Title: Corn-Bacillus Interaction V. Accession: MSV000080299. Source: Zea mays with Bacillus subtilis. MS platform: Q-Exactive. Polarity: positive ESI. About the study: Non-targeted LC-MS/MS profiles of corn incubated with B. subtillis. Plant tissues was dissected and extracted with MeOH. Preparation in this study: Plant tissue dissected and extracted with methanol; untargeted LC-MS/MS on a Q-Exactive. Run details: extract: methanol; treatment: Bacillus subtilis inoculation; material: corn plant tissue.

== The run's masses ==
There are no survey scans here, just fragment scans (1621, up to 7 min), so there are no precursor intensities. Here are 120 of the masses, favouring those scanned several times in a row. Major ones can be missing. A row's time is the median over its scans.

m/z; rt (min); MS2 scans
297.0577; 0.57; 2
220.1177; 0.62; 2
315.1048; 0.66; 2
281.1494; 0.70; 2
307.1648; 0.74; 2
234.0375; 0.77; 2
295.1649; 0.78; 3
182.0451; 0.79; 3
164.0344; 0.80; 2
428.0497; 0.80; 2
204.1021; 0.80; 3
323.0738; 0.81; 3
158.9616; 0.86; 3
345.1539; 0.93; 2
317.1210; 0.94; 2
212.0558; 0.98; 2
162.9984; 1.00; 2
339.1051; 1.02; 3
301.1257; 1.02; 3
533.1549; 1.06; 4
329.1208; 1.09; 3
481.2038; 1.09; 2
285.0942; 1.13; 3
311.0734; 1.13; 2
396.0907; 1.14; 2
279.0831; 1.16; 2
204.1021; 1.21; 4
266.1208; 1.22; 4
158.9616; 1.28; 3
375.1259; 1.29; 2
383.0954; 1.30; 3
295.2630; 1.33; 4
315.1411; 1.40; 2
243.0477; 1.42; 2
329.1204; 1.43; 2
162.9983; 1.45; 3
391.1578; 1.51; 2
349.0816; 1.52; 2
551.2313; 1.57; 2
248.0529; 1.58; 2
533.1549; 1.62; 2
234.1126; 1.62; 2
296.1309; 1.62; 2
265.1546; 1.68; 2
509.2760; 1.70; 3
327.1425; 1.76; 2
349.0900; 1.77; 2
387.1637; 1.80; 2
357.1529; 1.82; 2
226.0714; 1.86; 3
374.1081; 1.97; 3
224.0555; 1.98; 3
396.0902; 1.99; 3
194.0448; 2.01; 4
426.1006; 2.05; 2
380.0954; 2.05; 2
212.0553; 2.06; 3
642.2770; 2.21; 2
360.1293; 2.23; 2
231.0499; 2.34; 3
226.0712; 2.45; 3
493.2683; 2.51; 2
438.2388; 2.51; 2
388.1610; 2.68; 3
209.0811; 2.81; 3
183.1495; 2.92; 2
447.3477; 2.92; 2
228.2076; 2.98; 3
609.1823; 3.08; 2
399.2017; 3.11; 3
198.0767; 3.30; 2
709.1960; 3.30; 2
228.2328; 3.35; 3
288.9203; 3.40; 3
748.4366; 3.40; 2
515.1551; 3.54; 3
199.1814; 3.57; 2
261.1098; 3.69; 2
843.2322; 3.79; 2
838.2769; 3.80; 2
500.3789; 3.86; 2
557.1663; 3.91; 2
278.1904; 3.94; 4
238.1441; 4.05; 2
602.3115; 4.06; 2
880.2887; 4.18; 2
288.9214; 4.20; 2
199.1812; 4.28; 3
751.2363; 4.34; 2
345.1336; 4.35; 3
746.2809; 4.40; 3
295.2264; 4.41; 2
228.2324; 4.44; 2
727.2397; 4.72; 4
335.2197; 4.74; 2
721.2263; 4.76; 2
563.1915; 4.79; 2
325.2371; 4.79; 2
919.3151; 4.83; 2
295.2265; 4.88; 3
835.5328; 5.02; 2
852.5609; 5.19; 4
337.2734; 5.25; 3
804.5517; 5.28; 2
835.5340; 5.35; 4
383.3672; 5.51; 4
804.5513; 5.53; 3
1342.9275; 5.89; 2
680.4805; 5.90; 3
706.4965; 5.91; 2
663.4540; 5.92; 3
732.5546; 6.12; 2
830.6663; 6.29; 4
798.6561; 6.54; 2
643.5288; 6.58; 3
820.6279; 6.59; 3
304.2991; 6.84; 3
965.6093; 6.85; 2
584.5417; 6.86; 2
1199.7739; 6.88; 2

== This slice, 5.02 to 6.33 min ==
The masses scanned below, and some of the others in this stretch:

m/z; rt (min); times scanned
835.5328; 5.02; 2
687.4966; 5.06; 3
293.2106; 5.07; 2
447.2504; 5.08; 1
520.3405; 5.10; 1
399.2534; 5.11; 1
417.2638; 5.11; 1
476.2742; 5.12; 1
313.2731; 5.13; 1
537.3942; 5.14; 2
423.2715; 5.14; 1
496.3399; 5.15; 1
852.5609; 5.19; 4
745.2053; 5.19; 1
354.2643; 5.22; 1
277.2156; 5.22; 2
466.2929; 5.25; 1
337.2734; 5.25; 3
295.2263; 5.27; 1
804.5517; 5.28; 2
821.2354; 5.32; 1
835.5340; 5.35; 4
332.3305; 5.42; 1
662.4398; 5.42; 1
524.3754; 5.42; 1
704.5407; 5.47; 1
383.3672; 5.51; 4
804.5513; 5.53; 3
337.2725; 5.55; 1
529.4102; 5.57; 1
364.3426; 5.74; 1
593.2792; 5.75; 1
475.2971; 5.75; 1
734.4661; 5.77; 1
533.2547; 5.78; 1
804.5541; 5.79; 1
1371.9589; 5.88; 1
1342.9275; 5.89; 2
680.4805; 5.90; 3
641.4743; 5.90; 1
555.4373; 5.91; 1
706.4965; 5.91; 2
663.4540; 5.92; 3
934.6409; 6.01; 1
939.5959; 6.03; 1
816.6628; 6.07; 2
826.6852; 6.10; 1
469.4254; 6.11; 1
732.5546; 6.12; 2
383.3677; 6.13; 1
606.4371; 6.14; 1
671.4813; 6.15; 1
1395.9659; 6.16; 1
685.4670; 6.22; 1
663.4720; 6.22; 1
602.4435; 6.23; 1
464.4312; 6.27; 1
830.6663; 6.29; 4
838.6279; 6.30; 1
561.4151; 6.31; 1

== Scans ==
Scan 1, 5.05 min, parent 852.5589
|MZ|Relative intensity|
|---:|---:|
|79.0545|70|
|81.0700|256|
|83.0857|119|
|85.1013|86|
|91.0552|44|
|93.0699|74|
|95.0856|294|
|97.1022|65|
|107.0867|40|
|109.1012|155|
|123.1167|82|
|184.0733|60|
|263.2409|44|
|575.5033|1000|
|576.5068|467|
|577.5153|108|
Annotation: Lipid: PI 34:2 (C43H79O13P, [M+NH4]+).
Peak assignments:
575.5033 C37H67O4+
123.1167 C9H15+
109.1012 C8H13+
97.1022 C7H13+
95.0856 C7H11+
93.0699 C7H9+
91.0552 C7H7+
85.1013 C6H13+
83.0857 C6H11+
81.0700 C6H9+
79.0545 C6H7+

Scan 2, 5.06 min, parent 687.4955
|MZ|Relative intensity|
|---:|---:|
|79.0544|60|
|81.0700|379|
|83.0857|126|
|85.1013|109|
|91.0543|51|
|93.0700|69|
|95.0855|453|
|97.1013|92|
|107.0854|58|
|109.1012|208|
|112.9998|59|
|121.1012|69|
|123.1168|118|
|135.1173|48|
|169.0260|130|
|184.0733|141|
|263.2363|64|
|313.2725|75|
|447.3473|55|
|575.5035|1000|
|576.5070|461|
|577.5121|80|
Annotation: Ion C38H72O8P+, likely [M+H]+ of C38H71O8P; structure open. Class: Glycerophospholipids.
Peak assignments:
575.5035 C37H67O4+
447.3473 C28H47O4+
313.2725 C19H37O3+
263.2363 C18H31O+
169.0260 C4H10O5P+
135.1173 C10H15+
123.1168 C9H15+
121.1012 C9H13+
112.9998 CH6O4P+
109.1012 C8H13+
107.0854 C8H11+
97.1013 C7H13+
95.0855 C7H11+
93.0700 C7H9+
91.0543 C7H7+
85.1013 C6H13+
83.0857 C6H11+
81.0700 C6H9+
79.0544 C6H7+

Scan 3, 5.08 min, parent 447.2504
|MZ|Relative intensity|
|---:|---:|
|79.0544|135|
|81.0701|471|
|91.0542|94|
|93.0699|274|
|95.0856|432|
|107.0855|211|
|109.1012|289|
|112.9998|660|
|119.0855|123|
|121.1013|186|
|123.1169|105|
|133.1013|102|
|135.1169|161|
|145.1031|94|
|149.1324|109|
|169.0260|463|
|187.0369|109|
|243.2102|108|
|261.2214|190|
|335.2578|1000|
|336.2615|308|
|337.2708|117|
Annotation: Ion C22H40O7P+, likely [M+H]+ of C22H39O7P; structure open. Class: Glycerophospholipids.
Peak assignments:
335.2578 C21H35O3+
261.2214 C18H29O+
243.2102 C18H27+
187.0369 C4H12O6P+
169.0260 C4H10O5P+
149.1324 C11H17+
135.1169 C10H15+
133.1013 C10H13+
123.1169 C9H15+
121.1013 C9H13+
119.0855 C9H11+
112.9998 CH6O4P+
109.1012 C8H13+
107.0855 C8H11+
95.0856 C7H11+
93.0699 C7H9+
91.0542 C7H7+
81.0701 C6H9+
79.0544 C6H7+
Candidates for C22H39O7P [M+H]+, with the chance of each:
CCC=CCC=CCC=CCCCCCCCC(=O)OCC(O)COP(=O)(O)OC (in silico): 0.11
CCC=CCC=CCC=CCCCCCCCC(=O)OC(CO)COP(=O)(O)OC (in silico): 0.04
none of these: 0.85

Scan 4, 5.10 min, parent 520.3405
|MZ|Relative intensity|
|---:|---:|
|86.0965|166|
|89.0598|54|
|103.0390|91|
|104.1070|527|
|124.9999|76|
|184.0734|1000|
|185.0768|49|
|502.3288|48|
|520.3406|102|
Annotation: Lipid: LPC 18:2 (C26H50NO7P, [M+H]+).
Peak assignments:
520.3406 C26H51NO7P+ precursor
502.3288 C26H49NO6P+ loss of H2O
184.0734 C5H15NO4P+
124.9999 C2H6O4P+
104.1070 C5H14NO+
103.0390 C4H7O3+
86.0965 C5H12N+

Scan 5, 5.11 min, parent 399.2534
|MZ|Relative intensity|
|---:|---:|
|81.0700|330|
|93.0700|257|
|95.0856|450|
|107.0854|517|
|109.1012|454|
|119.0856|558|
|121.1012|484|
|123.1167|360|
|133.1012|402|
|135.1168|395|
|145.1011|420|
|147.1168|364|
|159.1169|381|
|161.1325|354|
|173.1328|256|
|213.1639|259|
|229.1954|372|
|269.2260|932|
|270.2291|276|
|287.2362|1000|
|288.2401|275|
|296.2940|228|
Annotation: Tentative composition C18H40O7P+. A better scan would help confirm this.
Peak assignments:
229.1954 C17H25+
213.1639 C16H21+
173.1328 C13H17+
161.1325 C12H17+
159.1169 C12H15+
147.1168 C11H15+
145.1011 C11H13+
135.1168 C10H15+
133.1012 C10H13+
123.1167 C9H15+
121.1012 C9H13+
119.0856 C9H11+
109.1012 C8H13+
107.0854 C8H11+
95.0856 C7H11+
93.0700 C7H9+
81.0700 C6H9+

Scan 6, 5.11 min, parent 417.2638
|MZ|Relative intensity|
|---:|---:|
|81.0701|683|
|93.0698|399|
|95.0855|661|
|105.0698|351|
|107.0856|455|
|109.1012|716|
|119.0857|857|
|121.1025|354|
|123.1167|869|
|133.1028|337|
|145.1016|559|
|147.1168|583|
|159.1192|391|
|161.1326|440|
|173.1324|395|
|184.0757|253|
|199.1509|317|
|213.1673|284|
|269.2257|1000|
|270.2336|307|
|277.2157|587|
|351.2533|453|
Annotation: The ion is C25H37O5+.
Peak assignments:
351.2533 C21H35O4+ loss of C4H2O
277.2157 C18H29O2+
270.2336 C20H30+•
269.2257 C20H29+
173.1324 C13H17+
161.1326 C12H17+
147.1168 C11H15+
145.1016 C11H13+
123.1167 C9H15+
119.0857 C9H11+
109.1012 C8H13+
107.0856 C8H11+
105.0698 C8H9+
95.0855 C7H11+
93.0698 C7H9+
81.0701 C6H9+
Candidates for C25H36O5 [M+H]+, with the chance of each:
Pregnenolone succinate, CC(=O)C1CCC2C3CC=C4CC(OC(=O)CCC(=O)O)CCC4(C)C3CCC12C: 0.14
none of these: 0.86

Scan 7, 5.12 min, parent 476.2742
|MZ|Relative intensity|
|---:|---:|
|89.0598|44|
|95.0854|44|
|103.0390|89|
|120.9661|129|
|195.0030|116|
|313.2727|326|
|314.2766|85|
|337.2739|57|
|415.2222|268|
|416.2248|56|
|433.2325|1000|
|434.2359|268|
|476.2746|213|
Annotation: Level 3: C21H44NO7P | [M+Na]+ | LPE 16:0 or isomer.
Peak assignments:
476.2746 C21H44NNaO7P+ precursor
433.2325 C19H39NaO7P+ loss of C2H5N
415.2222 C19H37NaO6P+ loss of C2H7NO
313.2727 C19H37O3+
195.0030 C3H9NaO6P+
95.0854 C7H11+

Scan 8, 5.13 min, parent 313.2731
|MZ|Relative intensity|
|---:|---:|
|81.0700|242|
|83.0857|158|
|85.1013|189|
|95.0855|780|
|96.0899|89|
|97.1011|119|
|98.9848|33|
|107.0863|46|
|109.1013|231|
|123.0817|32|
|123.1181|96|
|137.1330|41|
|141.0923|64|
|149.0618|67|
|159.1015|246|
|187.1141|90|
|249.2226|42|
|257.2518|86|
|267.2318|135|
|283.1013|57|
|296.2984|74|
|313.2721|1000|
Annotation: The ion is C19H37O3+. May be an in-source fragment.
Peak assignments:
313.2721 C19H37O3+ precursor
267.2318 C17H31O2+ loss of C2H6O
249.2226 C17H29O+
159.1015 C8H15O3+
137.1330 C10H17+
109.1013 C8H13+
107.0863 C8H11+
97.1011 C7H13+
95.0855 C7H11+
85.1013 C6H13+
83.0857 C6H11+
81.0700 C6H9+

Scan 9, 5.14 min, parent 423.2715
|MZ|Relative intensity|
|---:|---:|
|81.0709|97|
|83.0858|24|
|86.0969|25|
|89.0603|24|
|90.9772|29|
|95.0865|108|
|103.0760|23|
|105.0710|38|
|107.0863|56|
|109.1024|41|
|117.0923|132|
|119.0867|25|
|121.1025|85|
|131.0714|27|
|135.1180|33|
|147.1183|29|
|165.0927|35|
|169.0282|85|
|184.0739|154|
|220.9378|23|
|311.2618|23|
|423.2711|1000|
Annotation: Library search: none. No formula scored well. Fragments with one fitting formula: 107.0863 C8H11+, 103.0760 C5H11O2+, 89.0603 C4H9O2+, 86.0969 C5H12N+, 83.0858 C6H11+.

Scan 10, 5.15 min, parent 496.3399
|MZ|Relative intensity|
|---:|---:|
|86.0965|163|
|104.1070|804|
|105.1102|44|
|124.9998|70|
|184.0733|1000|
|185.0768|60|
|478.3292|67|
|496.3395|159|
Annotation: lysophosphatidylcholine; LPC 16:0; C24H50NO7P; [M+H]+.
Peak assignments:
496.3395 C24H51NO7P+ precursor
478.3292 C24H49NO6P+ loss of H2O
184.0733 C5H15NO4P+
124.9998 C2H6O4P+
104.1070 C5H14NO+
86.0965 C5H12N+

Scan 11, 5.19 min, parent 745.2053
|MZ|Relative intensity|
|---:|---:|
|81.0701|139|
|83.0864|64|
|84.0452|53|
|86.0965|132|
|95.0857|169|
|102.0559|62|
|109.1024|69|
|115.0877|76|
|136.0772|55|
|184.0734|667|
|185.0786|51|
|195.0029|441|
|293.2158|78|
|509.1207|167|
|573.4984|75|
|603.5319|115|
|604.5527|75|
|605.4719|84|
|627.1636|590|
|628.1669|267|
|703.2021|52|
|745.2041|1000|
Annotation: Tentative composition C35H35ClN8O7P+.
Peak assignments:
745.2041 C35H35ClN8O7P+ precursor
102.0559 C4H8NO2+
95.0857 C7H11+
86.0965 C5H12N+
84.0452 C4H6NO+
83.0864 C6H11+
81.0701 C6H9+

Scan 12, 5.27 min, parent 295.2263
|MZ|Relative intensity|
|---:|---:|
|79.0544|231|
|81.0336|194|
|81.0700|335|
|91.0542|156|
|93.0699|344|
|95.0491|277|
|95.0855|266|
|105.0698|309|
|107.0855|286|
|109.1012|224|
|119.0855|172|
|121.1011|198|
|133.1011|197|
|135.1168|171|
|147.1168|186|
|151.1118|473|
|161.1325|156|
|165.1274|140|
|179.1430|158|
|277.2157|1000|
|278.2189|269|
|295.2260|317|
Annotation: The ion is C18H31O3+. Class: Fatty Acyls.
Peak assignments:
295.2260 C18H31O3+ precursor
277.2157 C18H29O2+ loss of H2O
179.1430 C12H19O+
165.1274 C11H17O+
161.1325 C12H17+
151.1118 C10H15O+
147.1168 C11H15+
135.1168 C10H15+
133.1011 C10H13+
121.1011 C9H13+
119.0855 C9H11+
109.1012 C8H13+
107.0855 C8H11+
105.0698 C8H9+
95.0855 C7H11+
95.0491 C6H7O+
93.0699 C7H9+
91.0542 C7H7+
81.0700 C6H9+
81.0336 C5H5O+
79.0544 C6H7+

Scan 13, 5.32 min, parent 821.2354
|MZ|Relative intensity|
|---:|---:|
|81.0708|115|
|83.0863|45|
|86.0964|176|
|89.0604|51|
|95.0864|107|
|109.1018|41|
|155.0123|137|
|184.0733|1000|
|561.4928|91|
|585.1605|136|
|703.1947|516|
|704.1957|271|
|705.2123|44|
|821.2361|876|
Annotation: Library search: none. No formula scored well. Fragments with one fitting formula: 95.0864 C7H11+, 89.0604 C4H9O2+, 86.0964 C5H12N+.

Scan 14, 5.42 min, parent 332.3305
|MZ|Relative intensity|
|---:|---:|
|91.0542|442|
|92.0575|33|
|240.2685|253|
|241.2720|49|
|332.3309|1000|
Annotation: Benzyl-dimethyl-tetradecylammonium, CCCCCCCCCCCCCC[N+](C)(C)Cc1ccccc1 or a close isomer (C23H42N, [M]+). Class: Benzene and substituted derivatives.
Peak assignments:
332.3309 C23H42N+ precursor
240.2685 C16H34N+ loss of C7H8
91.0542 C7H7+

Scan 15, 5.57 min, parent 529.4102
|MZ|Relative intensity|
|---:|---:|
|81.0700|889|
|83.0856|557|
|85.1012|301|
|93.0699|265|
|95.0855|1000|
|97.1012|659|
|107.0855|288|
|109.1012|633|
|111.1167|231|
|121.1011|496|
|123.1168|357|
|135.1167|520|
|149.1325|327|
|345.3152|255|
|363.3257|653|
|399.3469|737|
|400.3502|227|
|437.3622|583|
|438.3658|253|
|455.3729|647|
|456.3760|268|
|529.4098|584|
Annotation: Tentative composition C30H57O7+.
Peak assignments:
529.4098 C30H57O7+ precursor
455.3729 C27H51O5+ loss of C3H6O2
437.3622 C27H49O4+ loss of C3H8O3
399.3469 C24H47O4+
363.3257 C24H43O2+
149.1325 C11H17+
135.1167 C10H15+
123.1168 C9H15+
121.1011 C9H13+
111.1167 C8H15+
109.1012 C8H13+
107.0855 C8H11+
97.1012 C7H13+
95.0855 C7H11+
93.0699 C7H9+
85.1012 C6H13+
83.0856 C6H11+
81.0700 C6H9+

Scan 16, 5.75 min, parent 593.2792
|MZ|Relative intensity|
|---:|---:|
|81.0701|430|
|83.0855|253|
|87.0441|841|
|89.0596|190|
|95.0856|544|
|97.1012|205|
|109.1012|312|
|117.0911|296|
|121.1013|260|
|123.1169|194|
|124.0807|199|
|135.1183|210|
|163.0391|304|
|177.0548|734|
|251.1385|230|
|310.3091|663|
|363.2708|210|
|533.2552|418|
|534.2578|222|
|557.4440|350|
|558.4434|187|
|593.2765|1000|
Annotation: Tentative composition C35H37N4O5+. A better scan would help confirm this.
Peak assignments:
593.2765 C35H37N4O5+ precursor
533.2552 C33H33N4O3+ loss of C2H4O2
251.1385 C13H19N2O3+
177.0548 C10H9O3+
163.0391 C9H7O3+
123.1169 C9H15+
121.1013 C9H13+
117.0911 C6H13O2+
109.1012 C8H13+
97.1012 C7H13+
95.0856 C7H11+
87.0441 C4H7O2+
83.0855 C6H11+
81.0701 C6H9+

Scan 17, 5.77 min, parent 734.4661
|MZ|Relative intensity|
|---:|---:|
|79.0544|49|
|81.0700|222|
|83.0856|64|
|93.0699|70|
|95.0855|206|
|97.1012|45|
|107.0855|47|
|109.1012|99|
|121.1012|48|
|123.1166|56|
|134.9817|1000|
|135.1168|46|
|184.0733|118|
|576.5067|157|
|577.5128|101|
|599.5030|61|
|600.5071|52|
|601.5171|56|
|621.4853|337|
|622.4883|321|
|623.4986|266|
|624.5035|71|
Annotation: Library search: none. No formula scored well. Fragments with one fitting formula: 123.1166 C9H15+, 109.1012 C8H13+, 95.0855 C7H11+, 93.0699 C7H9+, 83.0856 C6H11+, 81.0700 C6H9+.

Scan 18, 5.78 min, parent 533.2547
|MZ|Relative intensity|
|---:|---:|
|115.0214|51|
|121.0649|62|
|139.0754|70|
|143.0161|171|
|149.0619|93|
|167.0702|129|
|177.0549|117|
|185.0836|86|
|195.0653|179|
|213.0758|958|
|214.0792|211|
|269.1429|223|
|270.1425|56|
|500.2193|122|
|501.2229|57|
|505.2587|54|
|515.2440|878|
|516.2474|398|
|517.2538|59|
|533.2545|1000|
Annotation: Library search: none. No formula scored well. Losses from the precursor: H2O to 515.2440. Fragments with one fitting formula: 121.0649 C8H9O+.

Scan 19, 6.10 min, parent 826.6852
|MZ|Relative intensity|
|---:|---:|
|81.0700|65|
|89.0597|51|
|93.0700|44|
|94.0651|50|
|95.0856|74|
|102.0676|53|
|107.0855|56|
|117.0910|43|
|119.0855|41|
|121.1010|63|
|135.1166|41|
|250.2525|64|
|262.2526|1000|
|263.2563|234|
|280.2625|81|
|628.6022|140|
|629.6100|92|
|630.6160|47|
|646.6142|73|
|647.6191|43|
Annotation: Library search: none. No formula scored well. Fragments with one fitting formula: 121.1010 C9H13+, 107.0855 C8H11+, 95.0856 C7H11+, 89.0597 C4H9O2+, 81.0700 C6H9+.

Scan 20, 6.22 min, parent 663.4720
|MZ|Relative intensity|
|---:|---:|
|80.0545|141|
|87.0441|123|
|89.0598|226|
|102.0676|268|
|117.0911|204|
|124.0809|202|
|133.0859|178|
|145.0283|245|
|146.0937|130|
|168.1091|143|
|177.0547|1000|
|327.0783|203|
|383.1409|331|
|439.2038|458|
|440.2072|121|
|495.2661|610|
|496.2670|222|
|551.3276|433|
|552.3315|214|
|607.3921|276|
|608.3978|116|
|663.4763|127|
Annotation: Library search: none. No formula scored well. Fragments with one fitting formula: 117.0911 C6H13O2+, 89.0598 C4H9O2+, 87.0441 C4H7O2+.

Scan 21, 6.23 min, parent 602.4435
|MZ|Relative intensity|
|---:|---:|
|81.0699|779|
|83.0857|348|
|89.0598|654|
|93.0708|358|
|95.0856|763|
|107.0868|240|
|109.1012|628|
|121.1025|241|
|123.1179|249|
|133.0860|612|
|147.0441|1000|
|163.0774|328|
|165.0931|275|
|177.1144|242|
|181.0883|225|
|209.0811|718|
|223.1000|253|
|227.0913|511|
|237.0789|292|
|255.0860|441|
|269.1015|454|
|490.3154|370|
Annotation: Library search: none. No formula scored well. Fragments with one fitting formula: 133.0860 C6H13O3+, 109.1012 C8H13+, 95.0856 C7H11+, 89.0598 C4H9O2+, 83.0857 C6H11+, 81.0699 C6H9+.

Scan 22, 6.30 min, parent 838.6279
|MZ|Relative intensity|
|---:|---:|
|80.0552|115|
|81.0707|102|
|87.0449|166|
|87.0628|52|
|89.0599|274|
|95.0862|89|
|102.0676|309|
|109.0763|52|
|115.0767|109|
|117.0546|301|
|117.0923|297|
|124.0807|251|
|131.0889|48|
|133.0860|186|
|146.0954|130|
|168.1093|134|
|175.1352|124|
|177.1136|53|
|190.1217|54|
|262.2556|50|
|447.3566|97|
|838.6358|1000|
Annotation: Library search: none. No formula scored well. Fragments with one fitting formula: 133.0860 C6H13O3+, 117.0546 C5H9O3+, 109.0763 C6H9N2+, 95.0862 C7H11+, 89.0599 C4H9O2+, 87.0449 C4H7O2+, 81.0707 C6H9+.

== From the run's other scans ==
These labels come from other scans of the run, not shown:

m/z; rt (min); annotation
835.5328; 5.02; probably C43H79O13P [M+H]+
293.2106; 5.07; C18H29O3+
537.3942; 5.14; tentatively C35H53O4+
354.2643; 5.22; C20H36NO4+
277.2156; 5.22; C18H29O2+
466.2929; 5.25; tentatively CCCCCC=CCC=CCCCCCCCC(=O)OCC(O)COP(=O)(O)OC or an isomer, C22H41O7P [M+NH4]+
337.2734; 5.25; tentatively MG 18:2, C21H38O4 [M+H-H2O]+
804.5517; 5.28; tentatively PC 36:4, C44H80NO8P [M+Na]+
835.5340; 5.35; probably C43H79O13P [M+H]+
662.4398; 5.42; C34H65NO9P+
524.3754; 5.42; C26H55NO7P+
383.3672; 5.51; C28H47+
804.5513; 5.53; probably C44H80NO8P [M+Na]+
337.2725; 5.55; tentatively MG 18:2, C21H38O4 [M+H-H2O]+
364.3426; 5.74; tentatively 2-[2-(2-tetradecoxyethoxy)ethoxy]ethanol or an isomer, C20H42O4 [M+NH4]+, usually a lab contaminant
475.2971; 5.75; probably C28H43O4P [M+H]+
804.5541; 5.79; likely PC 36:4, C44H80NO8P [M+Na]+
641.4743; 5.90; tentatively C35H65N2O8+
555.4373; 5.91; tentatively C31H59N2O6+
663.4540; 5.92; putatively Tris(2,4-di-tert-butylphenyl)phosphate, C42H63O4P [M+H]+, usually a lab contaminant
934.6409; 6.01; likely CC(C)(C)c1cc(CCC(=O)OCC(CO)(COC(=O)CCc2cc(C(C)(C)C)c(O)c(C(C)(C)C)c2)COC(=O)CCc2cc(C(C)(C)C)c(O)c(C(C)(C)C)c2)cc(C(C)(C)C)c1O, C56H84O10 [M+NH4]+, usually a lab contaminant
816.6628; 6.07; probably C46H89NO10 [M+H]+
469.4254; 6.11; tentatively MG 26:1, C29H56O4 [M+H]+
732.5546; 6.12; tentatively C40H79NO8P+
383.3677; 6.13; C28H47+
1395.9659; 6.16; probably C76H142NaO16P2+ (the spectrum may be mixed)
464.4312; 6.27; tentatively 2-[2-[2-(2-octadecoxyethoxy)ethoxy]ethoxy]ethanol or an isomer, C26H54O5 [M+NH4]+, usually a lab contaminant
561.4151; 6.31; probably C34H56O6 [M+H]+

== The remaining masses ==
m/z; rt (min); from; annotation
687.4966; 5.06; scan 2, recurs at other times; probably C38H71O8P [M+H]+ (perhaps background, or a peak's tail)
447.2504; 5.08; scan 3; probably C22H39O7P [M+H]+
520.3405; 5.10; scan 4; LPC 18:2, C26H50NO7P [M+H]+
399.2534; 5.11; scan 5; tentatively C18H40O7P+
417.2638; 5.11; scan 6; C25H37O5+
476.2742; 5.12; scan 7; tentatively LPE 16:0 or an isomer, C21H44NO7P [M+Na]+
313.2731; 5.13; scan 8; C19H37O3+
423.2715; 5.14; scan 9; no label
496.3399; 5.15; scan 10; LPC 16:0, C24H50NO7P [M+H]+
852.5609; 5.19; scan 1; PI 34:2, C43H79O13P [M+NH4]+
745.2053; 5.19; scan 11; tentatively C35H35ClN8O7P+
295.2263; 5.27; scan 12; C18H31O3+
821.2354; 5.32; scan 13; no label
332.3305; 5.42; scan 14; Benzyl-dimethyl-tetradecylammonium or an isomer, C23H42N [M]+, usually a lab contaminant
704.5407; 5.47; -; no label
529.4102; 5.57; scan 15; tentatively C30H57O7+
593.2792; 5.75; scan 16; tentatively C35H37N4O5+
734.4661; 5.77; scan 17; no label
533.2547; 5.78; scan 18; no label
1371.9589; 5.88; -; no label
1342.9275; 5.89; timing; probably [2M+NH4]+ of the molecule that gives 663.4540 (putatively Tris(2,4-di-tert-butylphenyl)phosphate), usually a lab contaminant
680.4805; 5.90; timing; probably [M+NH4]+ of the molecule that gives 663.4540 (putatively Tris(2,4-di-tert-butylphenyl)phosphate), usually a lab contaminant
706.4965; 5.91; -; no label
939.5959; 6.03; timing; probably [M+Na]+ of the molecule that gives 934.6409 (C56H84O10), usually a lab contaminant
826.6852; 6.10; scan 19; no label
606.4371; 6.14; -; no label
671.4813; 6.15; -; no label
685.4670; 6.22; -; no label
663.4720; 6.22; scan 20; no label
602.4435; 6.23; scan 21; no label
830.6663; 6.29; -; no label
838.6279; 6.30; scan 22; no label

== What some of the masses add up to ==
- At 5.92 min, 3 masses probably come from one molecule, putatively Tris(2,4-di-tert-butylphenyl)phosphate (C42H63O4P), usually a lab contaminant: 663.4540 [M+H]+, 680.4805 [M+NH4]+ and 1342.9275 [2M+NH4]+.
- At 6.01 min, 2 masses probably come from one molecule, likely CC(C)(C)c1cc(CCC(=O)OCC(CO)(COC(=O)CCc2cc(C(C)(C)C)c(O)c(C(C)(C)C)c2)COC(=O)CCc2cc(C(C)(C)C)c(O)c(C(C)(C)C)c2)cc(C(C)(C)C)c1O (C56H84O10), usually a lab contaminant: 934.6409 [M+NH4]+ and 939.5959 [M+Na]+.